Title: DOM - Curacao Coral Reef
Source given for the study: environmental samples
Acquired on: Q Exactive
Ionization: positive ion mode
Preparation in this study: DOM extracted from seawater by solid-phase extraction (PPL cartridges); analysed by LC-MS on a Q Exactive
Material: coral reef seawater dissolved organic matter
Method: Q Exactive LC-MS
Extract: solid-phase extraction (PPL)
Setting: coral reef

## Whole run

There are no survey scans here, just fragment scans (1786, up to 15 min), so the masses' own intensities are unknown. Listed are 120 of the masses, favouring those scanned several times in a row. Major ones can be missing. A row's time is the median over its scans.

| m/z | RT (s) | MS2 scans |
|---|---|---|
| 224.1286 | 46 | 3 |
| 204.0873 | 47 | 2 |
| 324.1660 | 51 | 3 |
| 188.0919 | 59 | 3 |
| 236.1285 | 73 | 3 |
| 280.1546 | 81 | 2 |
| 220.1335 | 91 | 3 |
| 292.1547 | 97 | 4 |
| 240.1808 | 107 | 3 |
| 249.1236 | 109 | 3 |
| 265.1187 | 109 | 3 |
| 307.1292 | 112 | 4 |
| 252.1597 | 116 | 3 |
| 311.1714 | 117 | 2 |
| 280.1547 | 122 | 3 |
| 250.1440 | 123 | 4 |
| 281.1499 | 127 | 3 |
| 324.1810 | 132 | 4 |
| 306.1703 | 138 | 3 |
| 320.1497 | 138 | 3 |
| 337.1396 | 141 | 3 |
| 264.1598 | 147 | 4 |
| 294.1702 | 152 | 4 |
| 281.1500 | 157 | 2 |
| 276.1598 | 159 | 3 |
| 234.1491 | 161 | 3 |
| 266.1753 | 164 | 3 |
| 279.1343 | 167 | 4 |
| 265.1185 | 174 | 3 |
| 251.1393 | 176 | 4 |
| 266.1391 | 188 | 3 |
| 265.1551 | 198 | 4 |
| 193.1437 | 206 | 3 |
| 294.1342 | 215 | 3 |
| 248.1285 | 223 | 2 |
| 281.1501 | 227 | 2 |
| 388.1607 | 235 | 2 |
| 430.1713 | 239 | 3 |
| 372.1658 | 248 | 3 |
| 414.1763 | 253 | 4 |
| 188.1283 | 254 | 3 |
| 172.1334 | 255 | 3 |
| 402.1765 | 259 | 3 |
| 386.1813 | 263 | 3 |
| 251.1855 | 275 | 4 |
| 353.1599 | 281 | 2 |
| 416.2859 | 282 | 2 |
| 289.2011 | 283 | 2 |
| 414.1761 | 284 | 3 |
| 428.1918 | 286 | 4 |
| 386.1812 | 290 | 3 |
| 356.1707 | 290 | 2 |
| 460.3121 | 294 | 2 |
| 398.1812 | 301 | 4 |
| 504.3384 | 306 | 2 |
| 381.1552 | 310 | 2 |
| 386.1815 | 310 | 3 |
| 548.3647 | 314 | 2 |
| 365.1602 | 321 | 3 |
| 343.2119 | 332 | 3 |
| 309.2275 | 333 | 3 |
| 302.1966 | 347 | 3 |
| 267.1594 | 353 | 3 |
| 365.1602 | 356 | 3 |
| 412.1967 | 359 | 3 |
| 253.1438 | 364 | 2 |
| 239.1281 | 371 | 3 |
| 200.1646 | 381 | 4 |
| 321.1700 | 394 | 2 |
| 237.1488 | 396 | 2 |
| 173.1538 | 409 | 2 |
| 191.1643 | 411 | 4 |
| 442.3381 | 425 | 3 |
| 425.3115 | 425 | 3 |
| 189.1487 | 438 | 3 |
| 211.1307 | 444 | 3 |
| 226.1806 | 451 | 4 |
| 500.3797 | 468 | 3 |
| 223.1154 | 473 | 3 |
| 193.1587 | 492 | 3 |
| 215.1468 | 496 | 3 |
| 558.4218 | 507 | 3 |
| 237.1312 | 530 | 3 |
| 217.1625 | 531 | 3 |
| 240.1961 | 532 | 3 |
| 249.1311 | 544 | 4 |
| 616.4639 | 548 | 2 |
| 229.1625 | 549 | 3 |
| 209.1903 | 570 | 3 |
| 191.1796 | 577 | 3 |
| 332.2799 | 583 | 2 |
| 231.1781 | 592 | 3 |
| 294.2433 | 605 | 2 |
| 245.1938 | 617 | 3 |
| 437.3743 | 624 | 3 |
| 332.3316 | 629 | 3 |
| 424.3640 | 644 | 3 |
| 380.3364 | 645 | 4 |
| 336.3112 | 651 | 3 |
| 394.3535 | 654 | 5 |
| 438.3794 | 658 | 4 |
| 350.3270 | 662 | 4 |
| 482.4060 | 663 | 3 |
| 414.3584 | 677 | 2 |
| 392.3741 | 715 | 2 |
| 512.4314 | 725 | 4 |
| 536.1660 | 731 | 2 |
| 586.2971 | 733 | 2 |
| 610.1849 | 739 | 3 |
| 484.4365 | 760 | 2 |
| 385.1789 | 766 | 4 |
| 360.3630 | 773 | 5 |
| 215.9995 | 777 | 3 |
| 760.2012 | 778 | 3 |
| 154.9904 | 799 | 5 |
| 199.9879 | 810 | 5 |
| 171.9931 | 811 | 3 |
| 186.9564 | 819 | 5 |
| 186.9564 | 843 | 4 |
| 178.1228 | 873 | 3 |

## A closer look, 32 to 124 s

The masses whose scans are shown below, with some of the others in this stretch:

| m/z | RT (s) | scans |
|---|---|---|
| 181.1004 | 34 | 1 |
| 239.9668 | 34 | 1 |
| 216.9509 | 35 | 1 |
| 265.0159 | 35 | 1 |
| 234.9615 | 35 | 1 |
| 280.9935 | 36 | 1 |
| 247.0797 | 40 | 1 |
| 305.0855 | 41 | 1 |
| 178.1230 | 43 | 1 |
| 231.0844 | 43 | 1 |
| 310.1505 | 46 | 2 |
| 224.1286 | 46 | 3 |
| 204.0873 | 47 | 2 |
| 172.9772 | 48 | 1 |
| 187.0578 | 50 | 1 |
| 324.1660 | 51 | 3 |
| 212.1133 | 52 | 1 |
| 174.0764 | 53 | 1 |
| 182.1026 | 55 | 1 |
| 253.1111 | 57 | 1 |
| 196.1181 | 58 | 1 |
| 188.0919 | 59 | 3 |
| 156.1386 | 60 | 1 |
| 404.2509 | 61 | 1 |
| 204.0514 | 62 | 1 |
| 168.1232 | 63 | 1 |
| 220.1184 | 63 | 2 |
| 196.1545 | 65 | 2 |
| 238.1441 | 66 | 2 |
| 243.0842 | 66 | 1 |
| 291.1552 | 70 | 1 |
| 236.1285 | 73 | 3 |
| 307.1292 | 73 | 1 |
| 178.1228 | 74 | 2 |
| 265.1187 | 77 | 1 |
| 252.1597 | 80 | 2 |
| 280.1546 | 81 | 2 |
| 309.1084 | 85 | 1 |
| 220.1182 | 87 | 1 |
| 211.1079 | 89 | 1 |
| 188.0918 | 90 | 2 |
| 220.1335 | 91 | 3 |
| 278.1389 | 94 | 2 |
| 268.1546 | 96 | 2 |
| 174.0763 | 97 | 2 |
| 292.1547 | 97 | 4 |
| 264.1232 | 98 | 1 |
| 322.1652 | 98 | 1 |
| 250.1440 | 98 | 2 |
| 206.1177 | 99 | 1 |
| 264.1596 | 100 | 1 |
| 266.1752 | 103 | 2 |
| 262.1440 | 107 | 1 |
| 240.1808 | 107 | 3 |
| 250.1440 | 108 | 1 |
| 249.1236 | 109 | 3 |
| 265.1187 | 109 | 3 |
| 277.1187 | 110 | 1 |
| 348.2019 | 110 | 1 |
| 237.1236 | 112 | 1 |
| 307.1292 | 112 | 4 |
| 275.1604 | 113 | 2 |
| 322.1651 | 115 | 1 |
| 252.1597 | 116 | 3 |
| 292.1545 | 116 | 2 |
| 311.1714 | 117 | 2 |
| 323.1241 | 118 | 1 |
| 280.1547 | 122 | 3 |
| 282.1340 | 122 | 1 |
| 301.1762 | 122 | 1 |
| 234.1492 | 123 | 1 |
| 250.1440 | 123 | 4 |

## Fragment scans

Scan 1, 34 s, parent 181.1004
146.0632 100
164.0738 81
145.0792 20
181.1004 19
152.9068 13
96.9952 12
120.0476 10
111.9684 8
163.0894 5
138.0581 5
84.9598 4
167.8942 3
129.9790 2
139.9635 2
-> C6H17N2O2S+; most likely C6H16N2O2S as [M+H]+. No structure assigned. (p = 0.76).
Peaks: 181.1004: C6H17N2O2S+ precursor | 164.0738: C6H14NO2S+ loss of NH3 | 163.0894: C6H15N2OS+ loss of H2O | 146.0632: C6H12NOS+ loss of H2O + NH3 | 145.0792: C6H13N2S+ loss of 2 H2O | 138.0581: C4H12NO2S+ loss of C2H5N | 120.0476: C4H10NOS+ loss of C2H7NO

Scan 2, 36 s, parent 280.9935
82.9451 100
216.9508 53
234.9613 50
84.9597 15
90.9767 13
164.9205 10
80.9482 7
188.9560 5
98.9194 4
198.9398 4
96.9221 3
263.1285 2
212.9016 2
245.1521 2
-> Likely inorganic or metal-containing ion. (p = 0.80)

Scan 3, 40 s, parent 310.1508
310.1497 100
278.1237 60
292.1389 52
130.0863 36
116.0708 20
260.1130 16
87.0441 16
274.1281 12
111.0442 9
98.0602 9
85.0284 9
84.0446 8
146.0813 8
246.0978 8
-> Composition C12H24NO8+; not identified further. (p = 1.00).
Peaks: 310.1497: C12H24NO8+ precursor | 292.1389: C12H22NO7+ loss of H2O | 278.1237: C11H20NO7+ loss of CH4O | 274.1281: C12H20NO6+ loss of 2 H2O | 260.1130: C11H18NO6+ | 246.0978: C10H16NO6+ | 146.0813: C6H12NO3+ | 130.0863: C6H12NO2+ | 116.0708: C5H10NO2+ | 111.0442: C6H7O2+ | 98.0602: C5H8NO+ | 87.0441: C4H7O2+ | 85.0284: C4H5O2+ | 84.0446: C4H6NO+

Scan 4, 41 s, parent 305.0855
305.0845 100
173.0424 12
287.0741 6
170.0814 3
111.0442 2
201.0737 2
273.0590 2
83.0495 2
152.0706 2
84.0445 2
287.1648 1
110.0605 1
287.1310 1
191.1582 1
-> Losses from the precursor: H2O to 287.0741, CH4O to 273.0590, C5H8O4 to 173.0424. Fragments with one fitting formula: 170.0814 C8H12NO3+, 152.0706 C8H10NO2+, 111.0442 C6H7O2+, 110.0605 C6H8NO+, 84.0445 C4H6NO+, 83.0495 C5H7O+.

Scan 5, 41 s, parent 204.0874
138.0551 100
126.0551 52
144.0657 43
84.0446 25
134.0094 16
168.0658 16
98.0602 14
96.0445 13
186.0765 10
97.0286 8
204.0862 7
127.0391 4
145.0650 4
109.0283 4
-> [M+H-H2O]+, C8H15NO6, CC(=O)NC1C(O)OC(CO)C(O)C1O, N-acetylglucosamine [level 2] The spectrum does not separate it from N-Acetyl-D-Mannosamine (CC(O)=NC(C=O)C(O)C(O)C(O)CO).
Peaks: 204.0862: C8H14NO5+ precursor | 186.0765: C8H12NO4+ loss of H2O | 168.0658: C8H10NO3+ loss of 2 H2O | 144.0657: C6H10NO3+ loss of C2H4O2 | 138.0551: C7H8NO2+ | 127.0391: C6H7O3+ loss of C2H7NO2 | 126.0551: C6H8NO2+ loss of C2H6O3 | 109.0283: C6H5O2+ | 98.0602: C5H8NO+ | 97.0286: C5H5O2+ | 96.0445: C5H6NO+ | 84.0446: C4H6NO+

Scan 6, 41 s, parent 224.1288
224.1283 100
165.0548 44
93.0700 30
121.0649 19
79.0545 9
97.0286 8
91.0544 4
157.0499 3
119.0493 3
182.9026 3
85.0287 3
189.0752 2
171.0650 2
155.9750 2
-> Composition C12H18NO3+; not identified further. (p = 0.99).
Peaks: 224.1283: C12H18NO3+ precursor | 165.0548: C9H9O3+ loss of C3H9N | 121.0649: C8H9O+ | 119.0493: C8H7O+ | 97.0286: C5H5O2+ | 93.0700: C7H9+ | 91.0544: C7H7+ | 85.0287: C4H5O2+ | 79.0545: C6H7+

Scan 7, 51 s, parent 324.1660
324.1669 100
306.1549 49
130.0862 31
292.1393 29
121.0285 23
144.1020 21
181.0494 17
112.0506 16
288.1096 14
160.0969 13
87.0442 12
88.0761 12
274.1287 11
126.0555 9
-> C13H26NO8+; most likely C13H25NO8 as [M+H]+. No structure assigned. (p = 0.88).
Peaks: 324.1669: C13H26NO8+ precursor | 306.1549: C13H24NO7+ loss of H2O | 292.1393: C12H22NO7+ loss of CH4O | 274.1287: C12H20NO6+ | 160.0969: C7H14NO3+ | 144.1020: C7H14NO2+ | 130.0862: C6H12NO2+ | 126.0555: C6H8NO2+ | 121.0285: C7H5O2+ | 88.0761: C4H10NO+ | 87.0442: C4H7O2+

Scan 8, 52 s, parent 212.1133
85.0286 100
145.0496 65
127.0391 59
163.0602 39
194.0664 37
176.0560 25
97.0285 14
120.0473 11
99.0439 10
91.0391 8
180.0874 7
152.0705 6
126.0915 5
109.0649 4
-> C7H18NO6+; most likely C7H14O6 as [M+NH4]+. No structure assigned. (p = 0.96).
Structure candidates for C7H14O6 [M+NH4]+, most likely first: Methyl beta-galactoside, COC1OC(CO)C(O)C(O)C1O: 0.49 | 1-(5-hydroxy-4-methoxy-1,3-dioxan-2-yl)ethane-1,2-diol, COC1OC(C(O)CO)OCC1O: 0.11 | other: 0.40
Peaks: 180.0874: C6H14NO5+ loss of CH4O | 163.0602: C6H11O5+ | 145.0496: C6H9O4+ | 127.0391: C6H7O3+ | 99.0439: C5H7O2+ | 97.0285: C5H5O2+ | 91.0391: C3H7O3+ | 85.0286: C4H5O2+

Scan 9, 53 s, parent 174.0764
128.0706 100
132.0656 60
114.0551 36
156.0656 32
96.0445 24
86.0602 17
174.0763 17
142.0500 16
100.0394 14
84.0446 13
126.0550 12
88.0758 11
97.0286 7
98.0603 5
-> C7H12NO4+; most likely C7H11NO4 as [M+H]+. No structure assigned. (p = 0.99).
Peaks: 174.0763: C7H12NO4+ precursor | 156.0656: C7H10NO3+ loss of H2O | 142.0500: C6H8NO3+ loss of CH4O | 132.0656: C5H10NO3+ loss of C2H2O | 128.0706: C6H10NO2+ loss of CH2O2 | 126.0550: C6H8NO2+ loss of CH4O2 | 114.0551: C5H8NO2+ loss of C2H4O2 | 100.0394: C4H6NO2+ loss of C3H6O2 | 98.0603: C5H8NO+ loss of C2H4O3 | 97.0286: C5H5O2+ loss of C2H7NO2 | 96.0445: C5H6NO+ loss of C2H6O3 | 88.0758: C4H10NO+ loss of C3H2O3 | 86.0602: C4H8NO+ loss of C3H4O3 | 84.0446: C4H6NO+ loss of C3H6O3

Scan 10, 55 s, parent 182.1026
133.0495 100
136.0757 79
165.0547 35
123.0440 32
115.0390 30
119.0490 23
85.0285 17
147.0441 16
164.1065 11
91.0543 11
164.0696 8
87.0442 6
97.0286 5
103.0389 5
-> C6H16NO5+; most likely C6H12O5 as [M+NH4]+. No structure assigned.

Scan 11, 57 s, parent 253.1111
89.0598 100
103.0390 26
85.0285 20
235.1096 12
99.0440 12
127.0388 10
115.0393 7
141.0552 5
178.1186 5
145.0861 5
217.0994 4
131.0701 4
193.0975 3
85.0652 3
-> Fragments with one fitting formula: 145.0861 C7H13O3+, 103.0390 C4H7O3+, 89.0598 C4H9O2+. Possible markers: 89.0598 (polyethylene glycol unit). Formula candidates: C10H21O5S+ 0.26.

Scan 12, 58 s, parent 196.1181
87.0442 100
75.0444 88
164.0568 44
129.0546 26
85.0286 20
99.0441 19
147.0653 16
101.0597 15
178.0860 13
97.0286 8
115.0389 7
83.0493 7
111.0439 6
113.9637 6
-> C7H18NO5+; most likely C7H14O5 as [M+NH4]+. No structure assigned. (p = 0.95).
Structure candidates for C7H14O5 [M+NH4]+, most likely first: 2-(dimethoxymethyl)oxolane-3,4-diol, COC(OC)C1OCC(O)C1O: 0.04 | 5-(hydroxymethyl)-2,4-dimethoxyoxolan-3-ol, COC1OC(CO)C(OC)C1O: 0.03 | 2-(hydroxymethyl)-4,5-dimethoxyoxolan-3-ol, COC1OC(CO)C(O)C1OC: 0.03 | other: 0.90
Peaks: 147.0653: C6H11O4+ | 129.0546: C6H9O3+ | 115.0389: C5H7O3+ | 111.0439: C6H7O2+ | 101.0597: C5H9O2+ | 99.0441: C5H7O2+ | 97.0286: C5H5O2+ | 87.0442: C4H7O2+ | 85.0286: C4H5O2+ | 83.0493: C5H7O+ | 75.0444: C3H7O2+

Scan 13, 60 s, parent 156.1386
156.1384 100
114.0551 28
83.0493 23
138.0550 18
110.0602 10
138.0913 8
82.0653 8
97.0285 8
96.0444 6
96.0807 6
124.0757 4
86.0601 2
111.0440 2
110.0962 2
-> C9H18NO+; most likely C9H17NO as [M+H]+. No structure assigned.

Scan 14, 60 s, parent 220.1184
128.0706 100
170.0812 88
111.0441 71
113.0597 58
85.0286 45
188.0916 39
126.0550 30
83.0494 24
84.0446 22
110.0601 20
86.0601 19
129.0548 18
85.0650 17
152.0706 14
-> C9H18NO5+; most likely C9H17NO5 as [M+H]+. No structure assigned. (p = 0.98).
Peaks: 188.0916: C8H14NO4+ loss of CH4O | 170.0812: C8H12NO3+ | 152.0706: C8H10NO2+ | 129.0548: C6H9O3+ loss of C3H9NO2 | 128.0706: C6H10NO2+ loss of C3H8O3 | 126.0550: C6H8NO2+ | 113.0597: C6H9O2+ | 111.0441: C6H7O2+ | 110.0601: C6H8NO+ | 86.0601: C4H8NO+ | 85.0650: C5H9O+ | 85.0286: C4H5O2+ | 84.0446: C4H6NO+ | 83.0494: C5H7O+

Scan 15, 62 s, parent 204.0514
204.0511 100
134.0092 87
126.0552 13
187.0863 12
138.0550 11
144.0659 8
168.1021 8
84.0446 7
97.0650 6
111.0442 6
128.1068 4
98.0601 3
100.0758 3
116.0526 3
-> Fragments with one fitting formula: 144.0659 C6H10NO3+, 138.0550 C7H8NO2+, 126.0552 C6H8NO2+, 84.0446 C4H6NO+. Formula candidates: C8H14NOS2+ 0.15.

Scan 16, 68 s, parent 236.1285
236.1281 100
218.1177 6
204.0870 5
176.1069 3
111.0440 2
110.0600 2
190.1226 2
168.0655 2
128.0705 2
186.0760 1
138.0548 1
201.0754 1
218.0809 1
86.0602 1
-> Composition C13H18NO3+; not identified further. (p = 0.99).
Peaks: 236.1281: C13H18NO3+ precursor | 218.1177: C13H16NO2+ loss of H2O | 190.1226: C12H16NO+ loss of CH2O2 | 176.1069: C11H14NO+ loss of C2H4O2 | 168.0655: C8H10NO3+ loss of C5H8 | 138.0548: C7H8NO2+ loss of C6H10O | 128.0705: C6H10NO2+ | 111.0440: C6H7O2+ | 110.0600: C6H8NO+ | 86.0602: C4H8NO+

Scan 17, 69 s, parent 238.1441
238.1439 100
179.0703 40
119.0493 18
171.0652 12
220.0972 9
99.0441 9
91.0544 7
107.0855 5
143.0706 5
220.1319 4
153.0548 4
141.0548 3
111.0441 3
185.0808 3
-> Composition C13H20NO3+; not identified further. (p = 1.00).
Peaks: 238.1439: C13H20NO3+ precursor | 179.0703: C10H11O3+ loss of C3H9N | 153.0548: C8H9O3+ loss of C5H11N | 143.0706: C7H11O3+ loss of C6H9N | 141.0548: C7H9O3+ loss of C6H11N | 119.0493: C8H7O+ | 111.0441: C6H7O2+ | 107.0855: C8H11+ | 99.0441: C5H7O2+ | 91.0544: C7H7+

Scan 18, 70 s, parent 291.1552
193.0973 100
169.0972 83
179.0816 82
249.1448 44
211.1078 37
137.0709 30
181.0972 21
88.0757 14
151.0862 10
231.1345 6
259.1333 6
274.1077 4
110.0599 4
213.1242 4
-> C12H23N2O6+; most likely C12H22N2O6 as [M+H]+. No structure assigned. (p = 0.96).
Peaks: 249.1448: C10H21N2O5+ loss of C2H2O | 231.1345: C10H19N2O4+ loss of C2H4O2 | 211.1078: C10H15N2O3+ | 193.0973: C10H13N2O2+ | 181.0972: C9H13N2O2+ | 179.0816: C9H11N2O2+ | 169.0972: C8H13N2O2+ | 151.0862: C8H11N2O+ | 137.0709: C7H9N2O+ | 88.0757: C4H10NO+

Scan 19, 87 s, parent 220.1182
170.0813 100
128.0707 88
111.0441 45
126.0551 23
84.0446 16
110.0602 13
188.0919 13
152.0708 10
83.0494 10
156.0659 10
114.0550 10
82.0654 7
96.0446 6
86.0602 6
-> C9H18NO5+; most likely C9H17NO5 as [M+H]+. No structure assigned. (p = 0.98).
Peaks: 188.0919: C8H14NO4+ loss of CH4O | 170.0813: C8H12NO3+ | 156.0659: C7H10NO3+ | 152.0708: C8H10NO2+ | 128.0707: C6H10NO2+ loss of C3H8O3 | 126.0551: C6H8NO2+ | 114.0550: C5H8NO2+ | 111.0441: C6H7O2+ | 110.0602: C6H8NO+ | 96.0446: C5H6NO+ | 86.0602: C4H8NO+ | 84.0446: C4H6NO+ | 83.0494: C5H7O+ | 82.0654: C5H8N+

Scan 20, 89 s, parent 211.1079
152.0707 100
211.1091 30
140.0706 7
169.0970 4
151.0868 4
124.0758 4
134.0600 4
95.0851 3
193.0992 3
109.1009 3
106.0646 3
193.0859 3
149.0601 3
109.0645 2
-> C10H15N2O3+; most likely C10H14N2O3 as [M+H]+. No structure assigned. (p = 0.85).
Peaks: 211.1091: C10H15N2O3+ precursor | 169.0970: C8H13N2O2+ loss of C2H2O | 152.0707: C8H10NO2+ loss of C2H5NO | 140.0706: C7H10NO2+ loss of C3H5NO

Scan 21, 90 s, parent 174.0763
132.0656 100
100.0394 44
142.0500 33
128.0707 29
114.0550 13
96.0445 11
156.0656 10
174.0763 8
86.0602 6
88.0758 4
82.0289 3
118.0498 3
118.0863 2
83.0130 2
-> C7H12NO4+; most likely C7H11NO4 as [M+H]+. No structure assigned. (p = 0.99).
Peaks: 174.0763: C7H12NO4+ precursor | 156.0656: C7H10NO3+ loss of H2O | 142.0500: C6H8NO3+ loss of CH4O | 132.0656: C5H10NO3+ loss of C2H2O | 128.0707: C6H10NO2+ loss of CH2O2 | 114.0550: C5H8NO2+ loss of C2H4O2 | 100.0394: C4H6NO2+ loss of C3H6O2 | 96.0445: C5H6NO+ loss of C2H6O3 | 88.0758: C4H10NO+ loss of C3H2O3 | 86.0602: C4H8NO+ loss of C3H4O3

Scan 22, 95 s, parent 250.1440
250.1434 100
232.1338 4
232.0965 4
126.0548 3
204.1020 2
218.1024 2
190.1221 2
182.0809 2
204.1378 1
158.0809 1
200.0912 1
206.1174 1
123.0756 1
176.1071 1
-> Composition C14H20NO3+; not identified further. (p = 0.98).
Peaks: 250.1434: C14H20NO3+ precursor | 232.1338: C14H18NO2+ loss of H2O | 206.1174: C12H16NO2+ loss of C2H4O | 204.1378: C13H18NO+ loss of CH2O2 | 204.1020: C12H14NO2+ loss of C2H6O | 190.1221: C12H16NO+ loss of C2H4O2 | 182.0809: C9H12NO3+ loss of C5H8 | 176.1071: C11H14NO+ loss of C3H6O2 | 158.0809: C7H12NO3+ loss of C7H8 | 126.0548: C6H8NO2+

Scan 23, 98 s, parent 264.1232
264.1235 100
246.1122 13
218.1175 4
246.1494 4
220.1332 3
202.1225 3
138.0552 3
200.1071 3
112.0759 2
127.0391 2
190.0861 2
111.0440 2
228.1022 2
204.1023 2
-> Composition C14H18NO4+; not identified further. (p = 1.00).
Peaks: 264.1235: C14H18NO4+ precursor | 246.1122: C14H16NO3+ loss of H2O | 228.1022: C14H14NO2+ loss of 2 H2O | 220.1332: C13H18NO2+ loss of CO2 | 218.1175: C13H16NO2+ loss of CH2O2 | 204.1023: C12H14NO2+ loss of C2H4O2 | 202.1225: C13H16NO+ loss of CH2O3 | 200.1071: C13H14NO+ loss of CH2O2 + H2O | 190.0861: C11H12NO2+ loss of C3H6O2 | 138.0552: C7H8NO2+ | 127.0391: C6H7O3+ | 112.0759: C6H10NO+ | 111.0440: C6H7O2+

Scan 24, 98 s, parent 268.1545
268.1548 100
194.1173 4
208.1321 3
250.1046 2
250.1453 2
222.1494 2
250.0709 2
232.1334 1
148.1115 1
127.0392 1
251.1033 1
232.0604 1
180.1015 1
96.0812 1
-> Composition C14H22NO4+; not identified further. (p = 0.93).
Peaks: 268.1548: C14H22NO4+ precursor | 232.1334: C14H18NO2+ loss of 2 H2O | 222.1494: C13H20NO2+ loss of CH2O2 | 194.1173: C11H16NO2+ loss of C3H6O2 | 180.1015: C10H14NO2+ loss of C4H8O2 | 148.1115: C10H14N+ | 127.0392: C6H7O3+ | 96.0812: C6H10N+

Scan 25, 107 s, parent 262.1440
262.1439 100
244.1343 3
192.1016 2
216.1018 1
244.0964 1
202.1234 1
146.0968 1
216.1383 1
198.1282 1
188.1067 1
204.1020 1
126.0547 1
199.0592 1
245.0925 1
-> Composition C15H20NO3+; not identified further. (p = 0.99).
Peaks: 262.1439: C15H20NO3+ precursor | 244.1343: C15H18NO2+ loss of H2O | 216.1383: C14H18NO+ loss of CH2O2 | 216.1018: C13H14NO2+ loss of C2H6O | 204.1020: C12H14NO2+ loss of C3H6O | 202.1234: C13H16NO+ loss of C2H4O2 | 198.1282: C14H16N+ loss of CH2O2 + H2O | 192.1016: C11H14NO2+ loss of C4H6O | 188.1067: C12H14NO+ loss of C3H6O2 | 146.0968: C10H12N+ | 126.0547: C6H8NO2+

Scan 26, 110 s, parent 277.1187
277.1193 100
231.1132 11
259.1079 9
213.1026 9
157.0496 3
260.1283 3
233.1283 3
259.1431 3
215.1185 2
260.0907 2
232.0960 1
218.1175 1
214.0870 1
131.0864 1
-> Composition C14H17N2O4+; not identified further. (p = 1.00).
Peaks: 277.1193: C14H17N2O4+ precursor | 259.1079: C14H15N2O3+ loss of H2O | 233.1283: C13H17N2O2+ loss of CO2 | 232.0960: C13H14NO3+ loss of CH3NO | 231.1132: C13H15N2O2+ loss of CH2O2 | 218.1175: C13H16NO2+ loss of CHNO2 | 215.1185: C13H15N2O+ loss of CH2O3 | 214.0870: C13H12NO2+ loss of CH5NO2 | 213.1026: C13H13N2O+ loss of CH2O2 + H2O | 157.0496: C7H9O4+ | 131.0864: C10H11+

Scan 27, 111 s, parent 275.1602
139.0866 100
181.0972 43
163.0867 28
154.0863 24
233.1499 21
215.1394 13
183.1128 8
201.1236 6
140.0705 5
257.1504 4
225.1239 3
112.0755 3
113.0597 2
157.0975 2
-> Composition C12H23N2O5+; not identified further. (p = 0.95).
Peaks: 233.1499: C10H21N2O4+ loss of C2H2O | 215.1394: C10H19N2O3+ loss of C2H4O2 | 201.1236: C9H17N2O3+ loss of C3H6O2 | 183.1128: C9H15N2O2+ loss of C3H8O3 | 181.0972: C9H13N2O2+ | 163.0867: C9H11N2O+ | 154.0863: C8H12NO2+ | 140.0705: C7H10NO2+ | 139.0866: C7H11N2O+

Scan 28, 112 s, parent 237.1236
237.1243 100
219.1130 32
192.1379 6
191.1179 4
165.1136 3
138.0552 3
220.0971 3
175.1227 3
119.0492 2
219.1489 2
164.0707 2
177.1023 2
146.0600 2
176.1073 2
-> Composition C12H17N2O3+; not identified further. (p = 0.93).
Peaks: 237.1243: C12H17N2O3+ precursor | 220.0971: C12H14NO3+ loss of NH3 | 219.1130: C12H15N2O2+ loss of H2O | 191.1179: C11H15N2O+ loss of CH2O2 | 177.1023: C10H13N2O+ loss of C2H4O2 | 176.1073: C11H14NO+ loss of CH3NO2 | 175.1227: C11H15N2+ loss of CH2O3 | 164.0707: C9H10NO2+ loss of C3H7NO | 146.0600: C9H8NO+ loss of C3H9NO2 | 138.0552: C7H8NO2+ loss of C5H9NO | 119.0492: C8H7O+

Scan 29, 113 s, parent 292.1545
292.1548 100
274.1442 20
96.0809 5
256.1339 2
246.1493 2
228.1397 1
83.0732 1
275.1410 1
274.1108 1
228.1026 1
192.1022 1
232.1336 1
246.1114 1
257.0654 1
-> C16H22NO4+; most likely C16H21NO4 as [M+H]+. No structure assigned. (p = 0.94).
Structure candidates for C16H21NO4 [M+H]+, most likely first: O=C1CC2CC3C(=O)C4(O)N5CCCC13C4(C2)C(O)CC5: 0.19 | O=C1C=C2C(O)(CCCN3CCC4=CCC(O)CC423)CO1: 0.12 | other: 0.69
Peaks: 292.1548: C16H22NO4+ precursor | 274.1442: C16H20NO3+ loss of H2O | 256.1339: C16H18NO2+ loss of 2 H2O | 246.1493: C15H20NO2+ loss of CH2O2 | 228.1026: C14H14NO2+ | 96.0809: C6H10N+

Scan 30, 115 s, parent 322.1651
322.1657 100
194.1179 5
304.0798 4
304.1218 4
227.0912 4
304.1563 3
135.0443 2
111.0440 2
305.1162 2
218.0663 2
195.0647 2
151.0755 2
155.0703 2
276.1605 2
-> Composition C17H24NO5+; not identified further. (p = 0.90).
Peaks: 322.1657: C17H24NO5+ precursor | 276.1605: C16H22NO3+ loss of CH2O2 | 227.0912: C11H15O5+ loss of C6H9N | 195.0647: C10H11O4+ | 194.1179: C11H16NO2+ | 155.0703: C8H11O3+ | 151.0755: C9H11O2+ | 135.0443: C8H7O2+ | 111.0440: C6H7O2+

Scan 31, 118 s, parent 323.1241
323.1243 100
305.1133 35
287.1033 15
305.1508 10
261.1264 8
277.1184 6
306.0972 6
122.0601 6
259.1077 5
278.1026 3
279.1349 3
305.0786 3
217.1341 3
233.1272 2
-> Composition C15H19N2O6+; not identified further. (p = 0.99).
Peaks: 323.1243: C15H19N2O6+ precursor | 306.0972: C15H16NO6+ loss of NH3 | 305.1133: C15H17N2O5+ loss of H2O | 287.1033: C15H15N2O4+ loss of 2 H2O | 279.1349: C14H19N2O4+ loss of CO2 | 278.1026: C14H16NO5+ loss of CH3NO | 277.1184: C14H17N2O4+ loss of CH2O2 | 259.1077: C14H15N2O3+ loss of CH2O2 + H2O | 217.1341: C13H17N2O+ | 122.0601: C7H8NO+

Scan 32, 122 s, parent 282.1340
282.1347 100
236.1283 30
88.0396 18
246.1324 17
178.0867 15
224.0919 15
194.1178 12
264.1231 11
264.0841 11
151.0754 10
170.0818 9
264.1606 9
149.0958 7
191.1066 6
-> C14H20NO5+; most likely C14H19NO5 as [M+H]+. No structure assigned. (p = 0.93).
Peaks: 282.1347: C14H20NO5+ precursor | 264.1231: C14H18NO4+ loss of H2O | 236.1283: C13H18NO3+ loss of CH2O2 | 224.0919: C11H14NO4+ loss of C3H6O | 194.1178: C11H16NO2+ loss of C3H4O3 | 191.1066: C12H15O2+ loss of C2H5NO3 | 178.0867: C10H12NO2+ | 170.0818: C8H12NO3+ | 151.0754: C9H11O2+ | 149.0958: C10H13O+ | 88.0396: C3H6NO2+

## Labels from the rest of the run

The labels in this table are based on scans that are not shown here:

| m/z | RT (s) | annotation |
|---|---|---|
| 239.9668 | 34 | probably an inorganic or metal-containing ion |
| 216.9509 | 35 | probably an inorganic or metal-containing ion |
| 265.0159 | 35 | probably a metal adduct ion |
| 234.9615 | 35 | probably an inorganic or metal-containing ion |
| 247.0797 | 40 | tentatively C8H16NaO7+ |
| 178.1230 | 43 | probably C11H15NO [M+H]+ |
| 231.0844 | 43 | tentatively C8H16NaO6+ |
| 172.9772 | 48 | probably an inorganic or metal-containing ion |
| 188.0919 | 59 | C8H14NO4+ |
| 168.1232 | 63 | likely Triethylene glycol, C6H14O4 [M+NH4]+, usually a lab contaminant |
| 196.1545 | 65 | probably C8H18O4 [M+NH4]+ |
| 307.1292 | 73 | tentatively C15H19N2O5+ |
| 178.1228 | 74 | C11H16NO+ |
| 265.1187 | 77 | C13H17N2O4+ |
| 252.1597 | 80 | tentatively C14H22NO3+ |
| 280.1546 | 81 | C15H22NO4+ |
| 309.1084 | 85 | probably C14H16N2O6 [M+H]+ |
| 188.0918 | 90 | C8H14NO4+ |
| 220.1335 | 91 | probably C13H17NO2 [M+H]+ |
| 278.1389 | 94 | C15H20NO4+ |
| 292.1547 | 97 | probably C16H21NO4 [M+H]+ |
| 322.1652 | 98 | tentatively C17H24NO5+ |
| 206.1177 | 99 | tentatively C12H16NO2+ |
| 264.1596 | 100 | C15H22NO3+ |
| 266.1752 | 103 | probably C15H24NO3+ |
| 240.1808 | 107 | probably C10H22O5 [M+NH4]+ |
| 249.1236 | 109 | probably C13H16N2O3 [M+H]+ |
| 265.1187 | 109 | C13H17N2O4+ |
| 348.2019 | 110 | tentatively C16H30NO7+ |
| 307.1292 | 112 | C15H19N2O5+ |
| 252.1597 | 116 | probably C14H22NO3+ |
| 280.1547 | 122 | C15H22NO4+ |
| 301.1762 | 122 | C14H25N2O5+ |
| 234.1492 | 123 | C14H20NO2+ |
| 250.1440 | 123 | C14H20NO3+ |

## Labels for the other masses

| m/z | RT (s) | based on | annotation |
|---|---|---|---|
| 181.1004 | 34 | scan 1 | probably C6H16N2O2S [M+H]+ |
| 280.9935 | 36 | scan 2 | probably an inorganic or metal-containing ion |
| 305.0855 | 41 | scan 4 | no label |
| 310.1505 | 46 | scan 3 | C12H24NO8+ |
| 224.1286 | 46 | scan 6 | C12H18NO3+ |
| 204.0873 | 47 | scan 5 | putatively N-acetylglucosamine or an isomer, C8H15NO6 [M+H-H2O]+ |
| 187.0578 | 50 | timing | probably [M+Na]+ of the molecule that gives 182.1026 (C6H12O5) |
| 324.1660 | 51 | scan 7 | probably C13H25NO8 [M+H]+ |
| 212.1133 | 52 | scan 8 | probably C7H14O6 [M+NH4]+ |
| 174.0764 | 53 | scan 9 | probably C7H11NO4 [M+H]+ |
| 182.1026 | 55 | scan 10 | probably C6H12O5 [M+NH4]+ |
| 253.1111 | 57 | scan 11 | no label |
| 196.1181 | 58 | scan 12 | probably C7H14O5 [M+NH4]+ |
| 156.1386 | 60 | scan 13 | probably C9H17NO [M+H]+ |
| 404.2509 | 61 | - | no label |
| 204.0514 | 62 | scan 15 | no label |
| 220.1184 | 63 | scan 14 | probably C9H17NO5 [M+H]+ |
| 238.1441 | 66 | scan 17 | C13H20NO3+ |
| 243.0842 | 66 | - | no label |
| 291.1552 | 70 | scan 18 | probably C12H22N2O6 [M+H]+ |
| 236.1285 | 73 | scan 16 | C13H18NO3+ |
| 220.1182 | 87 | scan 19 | probably C9H17NO5 [M+H]+ |
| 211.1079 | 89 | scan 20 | probably C10H14N2O3 [M+H]+ |
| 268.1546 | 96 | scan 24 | C14H22NO4+ |
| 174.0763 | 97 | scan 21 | probably C7H11NO4 [M+H]+ |
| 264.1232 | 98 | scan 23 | C14H18NO4+ |
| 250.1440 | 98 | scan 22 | C14H20NO3+ |
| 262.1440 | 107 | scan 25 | C15H20NO3+ |
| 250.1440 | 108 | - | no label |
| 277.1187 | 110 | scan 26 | C14H17N2O4+ |
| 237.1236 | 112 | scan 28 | C12H17N2O3+ |
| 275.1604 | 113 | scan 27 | C12H23N2O5+ |
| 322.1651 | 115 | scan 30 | C17H24NO5+ |
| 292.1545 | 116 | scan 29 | probably C16H21NO4 [M+H]+ |
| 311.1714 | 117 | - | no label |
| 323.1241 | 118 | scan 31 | C15H19N2O6+ |
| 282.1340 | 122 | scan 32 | probably C14H19NO5 [M+H]+ |

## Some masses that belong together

- At 55 s, 2 masses probably come from one molecule, C6H12O5: 182.1026 [M+NH4]+ and 187.0578 [M+Na]+.